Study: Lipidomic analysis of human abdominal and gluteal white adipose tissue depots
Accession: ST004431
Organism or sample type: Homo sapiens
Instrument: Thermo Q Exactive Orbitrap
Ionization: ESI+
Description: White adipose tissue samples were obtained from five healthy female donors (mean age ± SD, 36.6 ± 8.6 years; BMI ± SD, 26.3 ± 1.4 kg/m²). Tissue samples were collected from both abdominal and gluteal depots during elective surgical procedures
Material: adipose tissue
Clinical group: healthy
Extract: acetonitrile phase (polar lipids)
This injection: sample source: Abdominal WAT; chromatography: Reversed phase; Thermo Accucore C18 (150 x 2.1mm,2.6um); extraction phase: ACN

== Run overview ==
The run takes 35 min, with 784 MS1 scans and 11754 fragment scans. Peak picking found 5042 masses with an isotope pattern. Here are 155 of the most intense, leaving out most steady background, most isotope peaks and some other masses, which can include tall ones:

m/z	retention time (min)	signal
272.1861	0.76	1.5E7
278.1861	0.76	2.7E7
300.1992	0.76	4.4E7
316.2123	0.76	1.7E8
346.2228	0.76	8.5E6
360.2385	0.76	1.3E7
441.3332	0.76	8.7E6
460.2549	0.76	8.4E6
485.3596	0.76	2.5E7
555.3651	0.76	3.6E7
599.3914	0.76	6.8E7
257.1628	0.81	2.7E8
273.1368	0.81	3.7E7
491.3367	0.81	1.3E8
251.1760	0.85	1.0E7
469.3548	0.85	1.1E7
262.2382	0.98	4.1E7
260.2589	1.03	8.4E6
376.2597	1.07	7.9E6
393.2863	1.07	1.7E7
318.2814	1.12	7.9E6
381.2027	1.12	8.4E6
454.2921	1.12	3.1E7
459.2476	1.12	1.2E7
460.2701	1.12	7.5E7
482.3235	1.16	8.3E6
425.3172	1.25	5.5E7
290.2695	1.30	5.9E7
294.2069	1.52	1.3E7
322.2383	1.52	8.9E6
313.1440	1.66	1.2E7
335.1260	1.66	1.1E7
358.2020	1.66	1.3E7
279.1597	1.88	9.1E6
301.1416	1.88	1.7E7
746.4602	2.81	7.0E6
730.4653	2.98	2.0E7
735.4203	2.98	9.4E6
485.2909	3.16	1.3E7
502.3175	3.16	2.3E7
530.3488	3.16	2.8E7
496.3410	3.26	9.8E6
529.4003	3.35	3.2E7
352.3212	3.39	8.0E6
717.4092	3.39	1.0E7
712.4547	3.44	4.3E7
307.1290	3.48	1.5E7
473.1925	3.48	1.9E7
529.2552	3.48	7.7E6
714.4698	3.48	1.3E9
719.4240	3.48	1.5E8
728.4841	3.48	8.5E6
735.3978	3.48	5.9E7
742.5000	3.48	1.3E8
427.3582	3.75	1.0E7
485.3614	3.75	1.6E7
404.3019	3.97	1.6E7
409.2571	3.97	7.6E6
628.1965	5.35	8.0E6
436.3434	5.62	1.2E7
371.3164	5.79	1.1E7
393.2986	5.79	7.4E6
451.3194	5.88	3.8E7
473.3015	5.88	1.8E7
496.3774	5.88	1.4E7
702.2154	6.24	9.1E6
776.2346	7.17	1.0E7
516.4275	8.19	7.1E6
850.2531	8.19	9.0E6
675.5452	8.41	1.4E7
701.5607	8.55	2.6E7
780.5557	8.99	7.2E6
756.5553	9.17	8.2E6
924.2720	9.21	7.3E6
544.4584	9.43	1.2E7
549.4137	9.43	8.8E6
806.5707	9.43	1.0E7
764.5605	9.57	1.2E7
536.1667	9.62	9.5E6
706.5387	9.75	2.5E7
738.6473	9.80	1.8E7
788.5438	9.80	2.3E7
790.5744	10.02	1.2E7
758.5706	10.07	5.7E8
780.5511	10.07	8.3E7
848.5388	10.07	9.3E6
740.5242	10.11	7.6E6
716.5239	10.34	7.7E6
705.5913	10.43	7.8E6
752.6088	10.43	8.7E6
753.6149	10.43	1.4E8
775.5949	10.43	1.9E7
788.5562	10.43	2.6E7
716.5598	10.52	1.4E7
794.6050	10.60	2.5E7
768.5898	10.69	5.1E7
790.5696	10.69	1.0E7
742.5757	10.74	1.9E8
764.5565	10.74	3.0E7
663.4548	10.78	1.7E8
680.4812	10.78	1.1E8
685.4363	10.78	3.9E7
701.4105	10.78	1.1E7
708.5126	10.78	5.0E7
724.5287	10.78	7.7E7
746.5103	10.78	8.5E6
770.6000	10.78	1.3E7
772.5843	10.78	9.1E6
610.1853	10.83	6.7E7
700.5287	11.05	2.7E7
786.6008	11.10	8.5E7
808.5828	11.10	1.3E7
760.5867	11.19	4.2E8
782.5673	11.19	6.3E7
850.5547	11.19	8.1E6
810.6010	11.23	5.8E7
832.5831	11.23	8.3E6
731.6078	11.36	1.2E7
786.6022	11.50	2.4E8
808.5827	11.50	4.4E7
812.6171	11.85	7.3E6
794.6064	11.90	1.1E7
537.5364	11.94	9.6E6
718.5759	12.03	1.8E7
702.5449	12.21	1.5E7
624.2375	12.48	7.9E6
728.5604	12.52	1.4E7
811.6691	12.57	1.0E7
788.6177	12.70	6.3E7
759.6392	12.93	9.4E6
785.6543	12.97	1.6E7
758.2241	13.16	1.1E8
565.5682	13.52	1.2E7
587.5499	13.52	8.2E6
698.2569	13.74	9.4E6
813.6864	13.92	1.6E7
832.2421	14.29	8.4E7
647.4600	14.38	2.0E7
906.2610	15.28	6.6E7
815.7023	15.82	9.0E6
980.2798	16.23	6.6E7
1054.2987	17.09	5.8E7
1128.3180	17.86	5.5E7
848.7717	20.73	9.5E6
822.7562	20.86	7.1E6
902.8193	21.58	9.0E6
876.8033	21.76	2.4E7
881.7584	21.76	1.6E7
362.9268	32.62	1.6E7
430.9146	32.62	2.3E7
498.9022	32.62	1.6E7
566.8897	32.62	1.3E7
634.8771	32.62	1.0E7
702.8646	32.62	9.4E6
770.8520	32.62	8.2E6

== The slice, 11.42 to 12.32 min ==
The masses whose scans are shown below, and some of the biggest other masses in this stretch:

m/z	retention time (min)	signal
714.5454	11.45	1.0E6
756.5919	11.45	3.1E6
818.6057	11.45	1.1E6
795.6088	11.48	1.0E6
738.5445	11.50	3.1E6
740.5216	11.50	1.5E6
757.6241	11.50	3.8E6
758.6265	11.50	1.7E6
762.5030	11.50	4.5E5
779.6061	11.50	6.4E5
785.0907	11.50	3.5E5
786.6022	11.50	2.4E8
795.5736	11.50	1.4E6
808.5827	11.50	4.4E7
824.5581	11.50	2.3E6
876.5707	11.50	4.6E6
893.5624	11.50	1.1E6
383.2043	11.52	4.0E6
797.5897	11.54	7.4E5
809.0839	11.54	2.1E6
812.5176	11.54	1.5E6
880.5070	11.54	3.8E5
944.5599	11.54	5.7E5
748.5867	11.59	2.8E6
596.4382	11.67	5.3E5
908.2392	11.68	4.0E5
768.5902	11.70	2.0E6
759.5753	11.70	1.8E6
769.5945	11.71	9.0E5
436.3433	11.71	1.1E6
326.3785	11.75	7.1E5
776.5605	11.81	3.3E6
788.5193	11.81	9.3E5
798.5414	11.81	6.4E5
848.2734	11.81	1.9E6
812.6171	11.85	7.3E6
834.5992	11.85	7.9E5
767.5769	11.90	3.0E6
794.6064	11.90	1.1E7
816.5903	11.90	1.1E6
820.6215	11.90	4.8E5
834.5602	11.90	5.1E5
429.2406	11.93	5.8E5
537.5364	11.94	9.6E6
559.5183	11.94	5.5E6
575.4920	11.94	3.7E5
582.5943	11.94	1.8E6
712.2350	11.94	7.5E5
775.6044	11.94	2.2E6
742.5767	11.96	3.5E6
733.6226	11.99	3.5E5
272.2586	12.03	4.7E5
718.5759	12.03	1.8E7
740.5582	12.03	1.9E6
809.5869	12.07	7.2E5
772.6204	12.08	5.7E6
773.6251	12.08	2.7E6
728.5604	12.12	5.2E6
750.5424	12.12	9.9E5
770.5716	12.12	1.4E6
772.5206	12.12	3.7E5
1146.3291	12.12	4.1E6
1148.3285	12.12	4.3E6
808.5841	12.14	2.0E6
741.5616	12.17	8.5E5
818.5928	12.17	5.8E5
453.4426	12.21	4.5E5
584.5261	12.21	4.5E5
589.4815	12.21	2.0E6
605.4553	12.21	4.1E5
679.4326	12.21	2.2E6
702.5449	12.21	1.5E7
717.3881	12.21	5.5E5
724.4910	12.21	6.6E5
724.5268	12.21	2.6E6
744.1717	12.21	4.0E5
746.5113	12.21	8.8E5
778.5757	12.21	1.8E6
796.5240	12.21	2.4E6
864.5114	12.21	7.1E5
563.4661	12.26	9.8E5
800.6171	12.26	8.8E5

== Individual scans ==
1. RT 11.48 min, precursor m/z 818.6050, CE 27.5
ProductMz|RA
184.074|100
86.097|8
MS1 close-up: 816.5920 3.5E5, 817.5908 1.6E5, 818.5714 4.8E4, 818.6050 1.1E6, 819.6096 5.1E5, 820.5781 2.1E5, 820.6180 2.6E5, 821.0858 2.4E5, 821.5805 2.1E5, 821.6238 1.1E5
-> Likely formula C48H84NO7P ([M+H]+, ion C48H85NO7P+). (p = 0.89). Likely class: Glycerophospholipids.
Assigned peaks: 86.097: C5H12N+; 184.074: C5H15NO4P+

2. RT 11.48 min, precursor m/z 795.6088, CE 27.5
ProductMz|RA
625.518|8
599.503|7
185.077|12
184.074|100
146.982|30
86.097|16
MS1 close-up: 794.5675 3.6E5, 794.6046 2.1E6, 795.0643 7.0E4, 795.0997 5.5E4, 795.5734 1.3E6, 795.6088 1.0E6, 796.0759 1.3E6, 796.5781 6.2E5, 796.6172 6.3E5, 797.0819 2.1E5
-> Probably PC O-38:5, C46H84NO7P, as [M+H]+. What was isolated is the M+1 isotope of that ion. (p = 0.80) The spectrum may be mixed.

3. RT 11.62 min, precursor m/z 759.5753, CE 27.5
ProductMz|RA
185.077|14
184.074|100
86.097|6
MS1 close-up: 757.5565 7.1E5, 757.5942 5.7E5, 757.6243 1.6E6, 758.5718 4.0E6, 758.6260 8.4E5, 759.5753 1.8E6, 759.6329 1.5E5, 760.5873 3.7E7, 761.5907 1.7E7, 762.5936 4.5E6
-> Probably PC 34:2, C42H80NO8P, as [M+H]+. What was isolated is the M+1 isotope of that ion. (p = 0.88)

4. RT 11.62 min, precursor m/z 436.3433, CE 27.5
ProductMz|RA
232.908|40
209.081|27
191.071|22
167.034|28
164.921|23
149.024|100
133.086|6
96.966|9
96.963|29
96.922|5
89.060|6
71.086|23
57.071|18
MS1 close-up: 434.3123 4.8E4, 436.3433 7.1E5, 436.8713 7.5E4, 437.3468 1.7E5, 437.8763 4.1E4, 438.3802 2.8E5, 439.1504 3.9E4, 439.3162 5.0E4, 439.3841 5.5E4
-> [M+NH4]+ of C26H42O4; a weak lead is Diisononyl phthalate, CC(C)CCCCCCOC(=O)c1ccccc1C(=O)OCCCCCCC(C)C or something close to it. (p = 0.67). Likely class: Benzene and substituted derivatives.
Assigned peaks: 57.071: C4H9+; 71.086: C5H11+; 149.024: C8H5O3+; 167.034: C8H7O4+; 191.071: C11H11O3+; 209.081: C11H13O4+
Ranked candidates for C26H42O4 [M+NH4]+: Diisononyl phthalate, CC(C)CCCCCCOC(=O)c1ccccc1C(=O)OCCCCCCC(C)C, p=26%; 3-O-pentadecyl 1-O-propyl benzene-1,3-dicarboxylate, CCCCCCCCCCCCCCCOC(=O)c1cccc(C(=O)OCCC)c1, p=3%; Dinonyl phthalate, CCCCCCCCCOC(=O)c1ccccc1C(=O)OCCCCCCCCC, p=3%; Octyl decyl phthalate, CCCCCCCCCCOC(=O)c1ccccc1C(=O)OCCCCCCCC, p=3%; not listed, p=65%

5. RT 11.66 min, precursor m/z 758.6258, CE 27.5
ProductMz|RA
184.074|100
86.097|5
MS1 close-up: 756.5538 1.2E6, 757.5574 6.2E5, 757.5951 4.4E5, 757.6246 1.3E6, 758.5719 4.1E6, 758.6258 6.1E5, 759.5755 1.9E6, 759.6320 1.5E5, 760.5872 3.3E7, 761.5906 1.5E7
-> [M+H]+ of SM 38:2;O2, C43H85N2O6P. What was isolated is the M+1 isotope of that ion. (p = 0.93) The spectrum may be mixed.

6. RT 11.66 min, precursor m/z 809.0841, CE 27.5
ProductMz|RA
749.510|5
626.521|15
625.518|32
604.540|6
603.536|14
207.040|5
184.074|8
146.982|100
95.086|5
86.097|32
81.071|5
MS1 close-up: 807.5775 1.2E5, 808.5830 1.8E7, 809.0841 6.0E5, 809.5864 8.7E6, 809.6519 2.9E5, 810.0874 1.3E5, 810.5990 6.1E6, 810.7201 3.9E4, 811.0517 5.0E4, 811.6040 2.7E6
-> Small ions: 95.086 C7H11+, 86.097 C5H12N+.

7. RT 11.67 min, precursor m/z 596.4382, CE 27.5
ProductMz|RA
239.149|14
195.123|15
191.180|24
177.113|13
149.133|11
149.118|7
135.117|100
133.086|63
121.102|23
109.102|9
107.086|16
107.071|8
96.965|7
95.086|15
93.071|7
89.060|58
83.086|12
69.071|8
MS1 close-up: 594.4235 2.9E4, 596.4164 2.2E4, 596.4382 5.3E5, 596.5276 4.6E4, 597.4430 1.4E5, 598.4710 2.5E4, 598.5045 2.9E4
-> Ion formula probably C30H62NO10+. (p = 0.52).
Assigned peaks: 69.071: C5H9+; 83.086: C6H11+; 89.060: C4H9O2+; 93.071: C7H9+; 95.086: C7H11+; 107.071: C4H11O3+; 107.086: C8H11+; 109.102: C8H13+; 121.102: C9H13+; 133.086: C6H13O3+; 135.117: C10H15+; 149.118: C7H17O3+; 149.133: C11H17+; 177.113: C8H17O4+; 191.180: C14H23+; 195.123: C8H19O5+; 239.149: C10H23O6+

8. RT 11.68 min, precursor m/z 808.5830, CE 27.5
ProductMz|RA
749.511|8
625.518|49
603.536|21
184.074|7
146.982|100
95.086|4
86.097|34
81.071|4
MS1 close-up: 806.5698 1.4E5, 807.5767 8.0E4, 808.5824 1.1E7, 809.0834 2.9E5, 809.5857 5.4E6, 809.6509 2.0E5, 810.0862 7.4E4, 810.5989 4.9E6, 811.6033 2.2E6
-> Likely formula C44H84NO8P ([M+Na]+, ion C44H84NNaO8P+). (p = 0.72). Likely class: Glycerophospholipids.
Assigned peaks: 81.071: C6H9+; 86.097: C5H12N+; 95.086: C7H11+; 146.982: C2H5NaO4P+; 603.536: C39H71O4+; 749.511: C41H75NaO8P+

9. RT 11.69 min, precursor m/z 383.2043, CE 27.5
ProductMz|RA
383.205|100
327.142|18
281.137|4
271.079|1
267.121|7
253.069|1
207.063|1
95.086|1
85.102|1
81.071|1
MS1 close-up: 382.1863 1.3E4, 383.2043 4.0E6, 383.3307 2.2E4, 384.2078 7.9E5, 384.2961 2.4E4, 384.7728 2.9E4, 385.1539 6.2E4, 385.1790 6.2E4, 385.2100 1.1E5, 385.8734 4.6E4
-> Likely Tributyl citrate, CCCCOC(=O)CC(O)(CC(=O)OCCCC)C(=O)OCCCC (C18H32O7, [M+Na]+). (p = 0.89). Likely class: Carboxylic acids and derivatives.
Assigned peaks: 81.071: C6H9+; 85.102: C6H13+; 95.086: C7H11+; 207.063: C9H12NaO4+; 253.069: C10H14NaO6+; 267.121: C12H20NaO5+; 271.079: C10H16NaO7+; 281.137: C13H22NaO5+; 327.142: C14H24NaO7+; 383.205: C18H32NaO7+ precursor
Ranked candidates for C18H32O7 [M+Na]+: Tributyl citrate, CCCCOC(=O)CC(O)(CC(=O)OCCCC)C(=O)OCCCC, p=89%; tris(2-methylpropyl) 2-hydroxypropane-1,2,3-tricarboxylate, CC(C)COC(=O)CC(O)(CC(=O)OCC(C)C)C(=O)OCC(C)C, p=6%; not listed, p=5%

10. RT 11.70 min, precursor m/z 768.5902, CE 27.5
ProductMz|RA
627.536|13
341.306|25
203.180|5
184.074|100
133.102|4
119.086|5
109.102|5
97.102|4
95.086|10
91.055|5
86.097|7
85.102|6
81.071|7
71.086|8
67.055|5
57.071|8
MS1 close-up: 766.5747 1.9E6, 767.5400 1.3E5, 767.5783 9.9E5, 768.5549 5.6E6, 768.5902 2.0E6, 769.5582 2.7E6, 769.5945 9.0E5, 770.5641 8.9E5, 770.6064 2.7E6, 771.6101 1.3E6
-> Ion formula probably C44H83NO7P+. (p = 0.85) Likely class: Glycerophospholipids. The spectrum may be mixed.
Assigned peaks: 57.071: C4H9+; 67.055: C5H7+; 71.086: C5H11+; 81.071: C6H9+; 85.102: C6H13+; 86.097: C5H12N+; 91.055: C7H7+; 95.086: C7H11+; 97.102: C7H13+; 109.102: C8H13+; 119.086: C9H11+; 133.102: C10H13+; 184.074: C5H15NO4P+; 203.180: C15H23+; 341.306: C21H41O3+; 627.536: C41H71O4+

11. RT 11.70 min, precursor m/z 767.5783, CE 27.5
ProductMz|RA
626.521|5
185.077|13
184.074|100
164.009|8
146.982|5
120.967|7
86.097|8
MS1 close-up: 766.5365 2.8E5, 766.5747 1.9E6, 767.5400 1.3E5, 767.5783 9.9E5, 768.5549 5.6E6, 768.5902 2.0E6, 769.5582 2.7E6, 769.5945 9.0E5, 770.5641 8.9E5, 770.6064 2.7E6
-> Composition C44H81NO7P+; not identified further. (p = 0.98) Likely class: Glycerophospholipids. What was isolated is the M+1 isotope of that ion.

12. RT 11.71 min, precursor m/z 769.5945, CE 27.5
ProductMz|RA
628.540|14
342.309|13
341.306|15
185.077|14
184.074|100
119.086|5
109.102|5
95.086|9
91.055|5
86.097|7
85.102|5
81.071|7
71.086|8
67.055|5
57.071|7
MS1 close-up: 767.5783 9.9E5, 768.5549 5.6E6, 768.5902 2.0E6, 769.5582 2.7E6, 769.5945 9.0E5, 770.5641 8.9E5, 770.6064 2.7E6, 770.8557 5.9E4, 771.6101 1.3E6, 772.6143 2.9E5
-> Probably PC O-36:4, C44H82NO7P, as [M+H]+. What was isolated is the M+1 isotope of that ion. (p = 0.79) The spectrum may be mixed.

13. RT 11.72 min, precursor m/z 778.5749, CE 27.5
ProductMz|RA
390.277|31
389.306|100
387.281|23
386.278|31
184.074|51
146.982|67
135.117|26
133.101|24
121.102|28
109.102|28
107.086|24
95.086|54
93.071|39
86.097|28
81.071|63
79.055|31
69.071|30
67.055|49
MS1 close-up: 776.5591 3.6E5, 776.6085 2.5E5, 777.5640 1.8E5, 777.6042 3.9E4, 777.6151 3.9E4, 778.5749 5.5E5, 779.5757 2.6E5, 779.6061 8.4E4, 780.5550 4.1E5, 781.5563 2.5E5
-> Ion formula probably C45H81NO7P+. (p = 0.86). Likely class: Glycerophospholipids.
Assigned peaks: 67.055: C5H7+; 69.071: C5H9+; 79.055: C6H7+; 81.071: C6H9+; 86.097: C5H12N+; 93.071: C7H9+; 95.086: C7H11+; 107.086: C8H11+; 109.102: C8H13+; 121.102: C9H13+; 133.101: C10H13+; 135.117: C10H15+; 184.074: C5H15NO4P+; 389.306: C25H41O3+; 390.277: C20H41NO4P+

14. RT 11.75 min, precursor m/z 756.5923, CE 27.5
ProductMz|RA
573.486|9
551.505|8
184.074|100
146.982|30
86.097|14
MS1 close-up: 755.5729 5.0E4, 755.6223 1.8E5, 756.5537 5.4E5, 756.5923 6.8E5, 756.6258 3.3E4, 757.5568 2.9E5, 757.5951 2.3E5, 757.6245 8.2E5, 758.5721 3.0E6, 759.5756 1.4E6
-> Ion formula probably C43H83NO7P+.
Assigned peaks: 86.097: C5H12N+; 184.074: C5H15NO4P+; 551.505: C35H67O4+

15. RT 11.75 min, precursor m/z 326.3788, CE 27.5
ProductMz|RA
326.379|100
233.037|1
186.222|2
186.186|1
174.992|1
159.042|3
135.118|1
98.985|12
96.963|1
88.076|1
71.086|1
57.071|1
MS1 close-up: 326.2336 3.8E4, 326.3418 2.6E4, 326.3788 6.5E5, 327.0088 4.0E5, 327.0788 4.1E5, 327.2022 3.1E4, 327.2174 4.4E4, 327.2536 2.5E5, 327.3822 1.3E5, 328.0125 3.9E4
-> Ion formula probably C22H48N+.

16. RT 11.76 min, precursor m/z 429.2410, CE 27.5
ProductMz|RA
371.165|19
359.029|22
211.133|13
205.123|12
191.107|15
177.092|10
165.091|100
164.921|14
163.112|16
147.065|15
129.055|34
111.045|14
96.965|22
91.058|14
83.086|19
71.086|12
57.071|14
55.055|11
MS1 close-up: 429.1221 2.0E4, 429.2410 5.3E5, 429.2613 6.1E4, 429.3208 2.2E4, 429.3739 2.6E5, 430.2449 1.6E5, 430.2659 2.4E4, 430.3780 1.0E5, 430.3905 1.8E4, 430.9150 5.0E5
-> [M+K]+ of C24H38O4; best candidate, uncertain: 9'-Carboxy-alpha-chromanol, Cc1c(C)c2c(c(C)c1O)CCC(C)(CCCC(C)CCCC(C)C(=O)O)O2. A better scan would help confirm this. (p = 0.56).
Assigned peaks: 55.055: C4H7+; 57.071: C4H9+; 71.086: C5H11+; 83.086: C6H11+; 111.045: C6H7O2+; 129.055: C6H9O3+; 147.065: C6H11O4+; 163.112: C11H15O+; 165.091: C10H13O2+; 177.092: C11H13O2+; 191.107: C12H15O2+; 205.123: C13H17O2+; 211.133: C12H19O3+
Ranked candidates for C24H38O4 [M+K]+: 9'-Carboxy-alpha-chromanol, Cc1c(C)c2c(c(C)c1O)CCC(C)(CCCC(C)CCCC(C)C(=O)O)O2, p=56%; not listed, p=44%

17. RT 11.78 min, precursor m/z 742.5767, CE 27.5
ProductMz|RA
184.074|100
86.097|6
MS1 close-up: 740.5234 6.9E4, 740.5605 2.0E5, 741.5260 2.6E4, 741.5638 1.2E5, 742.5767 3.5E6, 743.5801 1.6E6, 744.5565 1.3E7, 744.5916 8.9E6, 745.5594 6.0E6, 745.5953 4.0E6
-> Probably PC O-34:3, C42H80NO7P, as [M+H]+. (p = 0.86).
Assigned peaks: 86.097: C5H12N+; 184.074: C5H15NO4P+

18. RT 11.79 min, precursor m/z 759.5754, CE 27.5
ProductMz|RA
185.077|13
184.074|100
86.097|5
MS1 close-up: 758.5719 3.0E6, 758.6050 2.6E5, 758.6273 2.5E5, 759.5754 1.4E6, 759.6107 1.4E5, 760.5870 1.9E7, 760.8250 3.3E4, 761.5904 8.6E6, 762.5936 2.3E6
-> [M+H]+ of PC 34:2, C42H80NO8P. What was isolated is the M+1 isotope of that ion. (p = 0.92)

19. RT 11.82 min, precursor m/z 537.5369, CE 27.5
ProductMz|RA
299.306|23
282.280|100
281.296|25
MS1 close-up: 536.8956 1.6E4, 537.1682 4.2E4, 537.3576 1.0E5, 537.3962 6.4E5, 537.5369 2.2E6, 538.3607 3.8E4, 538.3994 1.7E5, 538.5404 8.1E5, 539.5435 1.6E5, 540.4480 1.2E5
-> [M+H]+ of C34H68N2O2; probably N-[2-(hexadecanoylamino)ethyl]hexadecanamide, CCCCCCCCCCCCCCCC(=O)NCCNC(=O)CCCCCCCCCCCCCCC or a near isomer. (p = 0.73). Likely class: Fatty Acyls.
Assigned peaks: 281.296: C18H37N2+; 282.280: C18H36NO+; 299.306: C18H39N2O+

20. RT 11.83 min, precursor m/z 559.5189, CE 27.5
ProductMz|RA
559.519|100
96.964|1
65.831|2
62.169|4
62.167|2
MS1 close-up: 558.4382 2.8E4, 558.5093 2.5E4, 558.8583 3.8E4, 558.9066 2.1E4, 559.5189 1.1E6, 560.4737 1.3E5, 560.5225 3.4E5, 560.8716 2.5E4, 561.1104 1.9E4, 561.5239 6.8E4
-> Comes out with scan 19, and the two masses fit one molecule, C34H68N2O2, as [M+H]+ there and [M+Na]+ here. So this ion is probably C34H68N2NaO2+.

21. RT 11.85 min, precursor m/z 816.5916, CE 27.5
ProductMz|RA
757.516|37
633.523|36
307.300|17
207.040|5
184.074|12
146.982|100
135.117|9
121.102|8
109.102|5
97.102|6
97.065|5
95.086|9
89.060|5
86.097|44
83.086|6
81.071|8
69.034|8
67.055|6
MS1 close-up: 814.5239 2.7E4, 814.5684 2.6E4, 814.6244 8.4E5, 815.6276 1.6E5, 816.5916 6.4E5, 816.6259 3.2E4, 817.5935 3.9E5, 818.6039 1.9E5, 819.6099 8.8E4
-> Probably PC O-38:5, C46H84NO7P, as [M+Na]+. Another ion of the same compound would help confirm this. (p = 0.89).
Assigned peaks: 67.055: C5H7+; 69.034: C4H5O+; 81.071: C6H9+; 83.086: C6H11+; 86.097: C5H12N+; 95.086: C7H11+; 97.065: C6H9O+; 97.102: C7H13+; 109.102: C8H13+; 121.102: C9H13+; 135.117: C10H15+; 146.982: C2H5NaO4P+; 207.040: C5H13NaO5P+; 307.300: C21H39O+; 757.516: C43H75NaO7P+

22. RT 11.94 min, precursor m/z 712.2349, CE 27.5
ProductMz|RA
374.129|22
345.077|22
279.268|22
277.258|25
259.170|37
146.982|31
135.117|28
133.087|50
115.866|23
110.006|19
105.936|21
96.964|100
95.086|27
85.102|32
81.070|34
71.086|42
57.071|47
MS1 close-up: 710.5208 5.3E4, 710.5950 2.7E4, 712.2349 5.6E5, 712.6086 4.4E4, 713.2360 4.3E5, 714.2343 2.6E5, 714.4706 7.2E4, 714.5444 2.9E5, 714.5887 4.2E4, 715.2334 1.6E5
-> Small ions: 135.117 C10H15+, 133.087 C6H13O3+, 95.086 C7H11+, 85.102 C6H13+, 81.070 C6H9+.

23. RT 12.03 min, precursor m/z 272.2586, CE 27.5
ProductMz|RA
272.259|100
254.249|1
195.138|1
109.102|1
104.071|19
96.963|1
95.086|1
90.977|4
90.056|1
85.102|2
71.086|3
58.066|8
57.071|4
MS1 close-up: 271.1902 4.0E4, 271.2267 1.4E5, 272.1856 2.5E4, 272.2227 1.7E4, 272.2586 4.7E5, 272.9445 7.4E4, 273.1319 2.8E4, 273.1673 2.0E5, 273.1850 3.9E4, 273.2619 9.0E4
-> [M+H]+ of C16H33NO2; probably 2-(Dodecyldimethylammonio)acetate, CCCCCCCCCCCC[N+](C)(C)CC(=O)[O-] or a near isomer. (p = 0.73).
Assigned peaks: 57.071: C4H9+; 58.066: C3H8N+; 71.086: C5H11+; 85.102: C6H13+; 90.056: C3H8NO2+; 95.086: C7H11+; 104.071: C4H10NO2+; 109.102: C8H13+; 254.249: C16H32NO+; 272.259: C16H34NO2+ precursor

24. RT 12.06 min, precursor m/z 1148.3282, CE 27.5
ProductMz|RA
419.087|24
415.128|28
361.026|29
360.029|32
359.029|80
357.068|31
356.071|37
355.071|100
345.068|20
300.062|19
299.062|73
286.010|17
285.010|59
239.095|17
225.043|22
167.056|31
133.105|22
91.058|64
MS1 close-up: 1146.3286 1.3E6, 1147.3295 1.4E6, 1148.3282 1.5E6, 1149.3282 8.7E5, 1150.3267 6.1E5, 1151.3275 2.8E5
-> Reads as siloxane background ion. (p = 0.95)

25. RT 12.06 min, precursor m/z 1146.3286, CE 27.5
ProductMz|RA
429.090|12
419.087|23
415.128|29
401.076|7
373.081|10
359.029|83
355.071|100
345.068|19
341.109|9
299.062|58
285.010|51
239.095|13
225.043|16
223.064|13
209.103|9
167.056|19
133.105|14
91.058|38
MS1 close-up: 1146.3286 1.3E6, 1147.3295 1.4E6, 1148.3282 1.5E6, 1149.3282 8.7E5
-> Reads as siloxane background ion. (p = 0.95)

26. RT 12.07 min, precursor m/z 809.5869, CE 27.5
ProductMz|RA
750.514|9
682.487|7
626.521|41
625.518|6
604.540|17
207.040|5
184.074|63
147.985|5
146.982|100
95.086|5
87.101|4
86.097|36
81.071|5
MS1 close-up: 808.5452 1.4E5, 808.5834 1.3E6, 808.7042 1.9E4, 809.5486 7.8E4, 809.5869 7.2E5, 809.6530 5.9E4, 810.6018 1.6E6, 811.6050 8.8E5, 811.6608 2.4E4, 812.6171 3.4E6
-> Tentatively the lipid PC 36:2 (C44H84NO8P, [M+Na]+). What was isolated is the M+1 isotope of that ion. (p = 0.67)

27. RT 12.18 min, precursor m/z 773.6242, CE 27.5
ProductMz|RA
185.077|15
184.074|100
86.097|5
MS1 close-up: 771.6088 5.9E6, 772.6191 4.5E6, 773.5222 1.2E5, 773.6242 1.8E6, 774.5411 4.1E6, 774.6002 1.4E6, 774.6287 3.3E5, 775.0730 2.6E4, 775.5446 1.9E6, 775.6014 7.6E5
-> Probably PC O-36:2, C44H86NO7P, as [M+H]+. What was isolated is the M+1 isotope of that ion. (p = 0.80)

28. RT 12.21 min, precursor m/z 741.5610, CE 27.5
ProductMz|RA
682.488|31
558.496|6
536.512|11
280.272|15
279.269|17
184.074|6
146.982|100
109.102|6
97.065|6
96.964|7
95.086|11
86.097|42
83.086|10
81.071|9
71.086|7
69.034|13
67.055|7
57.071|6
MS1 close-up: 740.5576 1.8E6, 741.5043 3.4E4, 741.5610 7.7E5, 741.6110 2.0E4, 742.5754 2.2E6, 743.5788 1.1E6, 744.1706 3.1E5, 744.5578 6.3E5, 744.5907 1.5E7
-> Probably PC O-32:1, C40H80NO7P, as [M+Na]+. What was isolated is the M+1 isotope of that ion. (p = 0.82)

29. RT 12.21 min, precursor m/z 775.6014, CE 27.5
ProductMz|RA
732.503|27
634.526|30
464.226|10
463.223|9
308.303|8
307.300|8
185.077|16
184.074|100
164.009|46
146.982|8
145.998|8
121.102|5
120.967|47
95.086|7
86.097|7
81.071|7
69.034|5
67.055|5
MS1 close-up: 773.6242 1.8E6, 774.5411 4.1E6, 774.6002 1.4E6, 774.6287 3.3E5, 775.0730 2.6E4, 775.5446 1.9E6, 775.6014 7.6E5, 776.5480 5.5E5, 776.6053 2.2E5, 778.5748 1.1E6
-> Small ions: 95.086 C7H11+, 86.097 C5H12N+, 81.071 C6H9+. The spectrum may be mixed.

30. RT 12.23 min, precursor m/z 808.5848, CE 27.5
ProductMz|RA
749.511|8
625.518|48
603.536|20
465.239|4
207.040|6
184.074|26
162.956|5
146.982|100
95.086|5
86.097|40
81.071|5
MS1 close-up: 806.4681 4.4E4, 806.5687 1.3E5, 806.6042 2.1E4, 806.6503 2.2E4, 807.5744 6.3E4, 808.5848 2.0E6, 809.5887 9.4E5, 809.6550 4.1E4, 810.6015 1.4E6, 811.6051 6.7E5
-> Likely formula C44H84NO8P ([M+Na]+, ion C44H84NNaO8P+). (p = 0.71). Likely class: Glycerophospholipids.
Assigned peaks: 81.071: C6H9+; 86.097: C5H12N+; 95.086: C7H11+; 146.982: C2H5NaO4P+; 207.040: C5H13NaO5P+; 465.239: C23H39NaO6P+; 749.511: C41H75NaO8P+

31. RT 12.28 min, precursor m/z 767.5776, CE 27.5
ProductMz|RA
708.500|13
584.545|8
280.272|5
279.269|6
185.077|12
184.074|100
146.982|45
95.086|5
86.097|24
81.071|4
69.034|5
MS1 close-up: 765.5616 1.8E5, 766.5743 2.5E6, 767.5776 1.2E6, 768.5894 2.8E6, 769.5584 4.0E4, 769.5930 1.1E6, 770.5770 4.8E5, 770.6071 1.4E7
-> Composition C44H81NO7P+; not identified further. (p = 0.91) Likely class: Glycerophospholipids. What was isolated is the M+1 isotope of that ion.

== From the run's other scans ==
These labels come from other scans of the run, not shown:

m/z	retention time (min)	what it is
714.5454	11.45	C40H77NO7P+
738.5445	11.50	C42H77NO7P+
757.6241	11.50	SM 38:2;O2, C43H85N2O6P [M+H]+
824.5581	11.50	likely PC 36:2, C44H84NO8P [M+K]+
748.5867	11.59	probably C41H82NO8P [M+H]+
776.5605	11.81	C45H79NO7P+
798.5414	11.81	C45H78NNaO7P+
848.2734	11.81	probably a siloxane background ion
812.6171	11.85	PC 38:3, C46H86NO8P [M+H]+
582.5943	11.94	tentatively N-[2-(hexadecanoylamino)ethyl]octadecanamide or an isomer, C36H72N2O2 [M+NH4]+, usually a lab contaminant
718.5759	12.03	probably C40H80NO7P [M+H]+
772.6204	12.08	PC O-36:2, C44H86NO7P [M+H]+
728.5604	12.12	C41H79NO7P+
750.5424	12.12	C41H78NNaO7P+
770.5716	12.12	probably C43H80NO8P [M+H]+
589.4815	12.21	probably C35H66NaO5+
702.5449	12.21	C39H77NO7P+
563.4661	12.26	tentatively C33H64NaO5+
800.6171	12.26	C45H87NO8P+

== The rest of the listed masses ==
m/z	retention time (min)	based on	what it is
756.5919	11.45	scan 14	tentatively C43H83NO7P+
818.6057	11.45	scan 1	probably C48H84NO7P [M+H]+
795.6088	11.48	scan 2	perhaps an isotope peak of C46H85NO7P+
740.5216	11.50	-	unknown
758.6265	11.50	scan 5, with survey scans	probably an isotope peak of 757.6241
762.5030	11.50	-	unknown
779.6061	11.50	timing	probably [M+Na]+ of the molecule that gives 757.6241 (SM 38:2;O2)
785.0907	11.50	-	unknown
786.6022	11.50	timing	probably [M+H]+ of the molecule that gives 824.5581 (likely PC 36:2)
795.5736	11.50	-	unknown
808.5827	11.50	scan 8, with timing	probably [M+Na]+ of the molecule that gives 824.5581 (likely PC 36:2)
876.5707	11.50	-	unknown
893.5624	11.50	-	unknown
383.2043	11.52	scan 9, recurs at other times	likely Tributyl citrate, C18H32O7 [M+Na]+, usually a lab contaminant (perhaps background, or a peak's tail)
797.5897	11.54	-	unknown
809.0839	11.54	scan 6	unknown
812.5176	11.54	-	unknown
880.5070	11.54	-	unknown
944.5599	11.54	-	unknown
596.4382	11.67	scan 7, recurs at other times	tentatively C30H62NO10+ (perhaps background, or a peak's tail)
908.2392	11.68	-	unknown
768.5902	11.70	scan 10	tentatively C44H83NO7P+ (the spectrum may be mixed)
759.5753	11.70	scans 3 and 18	perhaps an isotope peak of C42H81NO8P+
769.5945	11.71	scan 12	perhaps an isotope peak of C44H83NO7P+
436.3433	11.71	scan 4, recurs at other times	tentatively Diisononyl phthalate or an isomer, C26H42O4 [M+NH4]+, usually a lab contaminant (perhaps background, or a peak's tail)
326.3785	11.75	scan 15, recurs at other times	tentatively C22H48N+ (perhaps background, or a peak's tail)
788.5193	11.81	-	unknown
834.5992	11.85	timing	probably [M+Na]+ of the molecule that gives 812.6171 (PC 38:3)
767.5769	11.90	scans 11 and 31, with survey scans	probably an isotope peak of 766.5734
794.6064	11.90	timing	probably [M+H]+ of the molecule that gives 816.5903 (likely PC O-38:5)
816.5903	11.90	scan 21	likely PC O-38:5, C46H84NO7P [M+Na]+
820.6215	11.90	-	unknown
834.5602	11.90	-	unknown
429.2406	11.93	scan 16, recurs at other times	tentatively 9'-Carboxy-alpha-chromanol, C24H38O4 [M+K]+ (perhaps background, or a peak's tail)
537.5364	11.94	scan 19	likely N-[2-(hexadecanoylamino)ethyl]hexadecanamide or an isomer, C34H68N2O2 [M+H]+, usually a lab contaminant
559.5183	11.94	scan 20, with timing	probably [M+Na]+ of the molecule that gives 537.5364 (likely N-[2-(hexadecanoylamino)ethyl]hexadecanamide or an isomer), usually a lab contaminant
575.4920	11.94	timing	probably [M+K]+ of the molecule that gives 537.5364 (likely N-[2-(hexadecanoylamino)ethyl]hexadecanamide or an isomer), usually a lab contaminant
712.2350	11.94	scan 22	unknown
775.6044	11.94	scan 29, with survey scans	probably an isotope peak of 774.6010
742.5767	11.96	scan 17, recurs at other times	likely PC O-34:3, C42H80NO7P [M+H]+ (perhaps background, or a peak's tail)
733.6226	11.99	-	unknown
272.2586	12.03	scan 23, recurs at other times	likely 2-(Dodecyldimethylammonio)acetate or an isomer, C16H33NO2 [M+H]+, usually a lab contaminant (perhaps background, or a peak's tail)
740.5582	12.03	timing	probably [M+Na]+ of the molecule that gives 718.5759 (C40H80NO7P)
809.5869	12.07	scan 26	perhaps an isotope peak of C44H84NNaO8P+
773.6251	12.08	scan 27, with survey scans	probably an isotope peak of 772.6204
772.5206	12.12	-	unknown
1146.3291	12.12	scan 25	probably a siloxane background ion
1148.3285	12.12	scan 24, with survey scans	probably an isotope peak of 1146.3291
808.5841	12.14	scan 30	probably C44H84NO8P [M+Na]+
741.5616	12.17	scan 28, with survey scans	probably an isotope peak of 740.5582
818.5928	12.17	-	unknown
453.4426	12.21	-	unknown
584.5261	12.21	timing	probably [M+NH4]+ of the molecule that gives 589.4815 (C35H66O5)
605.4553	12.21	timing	probably [M+K]+ of the molecule that gives 589.4815 (C35H66O5)
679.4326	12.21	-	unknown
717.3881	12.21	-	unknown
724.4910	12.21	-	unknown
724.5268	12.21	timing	probably [M+Na]+ of the molecule that gives 702.5449 (C39H76NO7P)
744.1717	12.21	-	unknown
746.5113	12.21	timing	probably [M+2Na-H]+ of the molecule that gives 702.5449 (C39H76NO7P)
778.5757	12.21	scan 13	tentatively C45H81NO7P+
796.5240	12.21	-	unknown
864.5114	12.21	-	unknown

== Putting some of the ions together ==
- At 11.50 min, 2 masses probably come from one molecule, SM 38:2;O2 (C43H85N2O6P): 757.6241 [M+H]+ and 779.6061 [M+Na]+.
- At 11.50 min, 3 masses probably come from one molecule, likely PC 36:2 (C44H84NO8P): 824.5581 [M+K]+, 786.6022 [M+H]+ and 808.5827 [M+Na]+.
- At 11.85 min, 2 masses probably come from one molecule, PC 38:3 (C46H86NO8P): 812.6171 [M+H]+ and 834.5992 [M+Na]+.
- At 11.90 min, 2 masses probably come from one molecule, likely PC O-38:5 (C46H84NO7P): 816.5903 [M+Na]+ and 794.6064 [M+H]+.
- At 11.94 min, 3 masses probably come from one molecule, likely N-[2-(hexadecanoylamino)ethyl]hexadecanamide or an isomer (C34H68N2O2), usually a lab contaminant: 537.5364 [M+H]+, 559.5183 [M+Na]+ and 575.4920 [M+K]+.
- At 12.03 min, 2 masses probably come from one molecule, C40H80NO7P: 718.5759 [M+H]+ and 740.5582 [M+Na]+.
- At 12.21 min, 3 masses probably come from one molecule, C39H76NO7P: 702.5449 [M+H]+, 724.5268 [M+Na]+ and 746.5113 [M+2Na-H]+.
- At 12.21 min, 3 masses probably come from one molecule, C35H66O5: 589.4815 [M+Na]+, 584.5261 [M+NH4]+ and 605.4553 [M+K]+.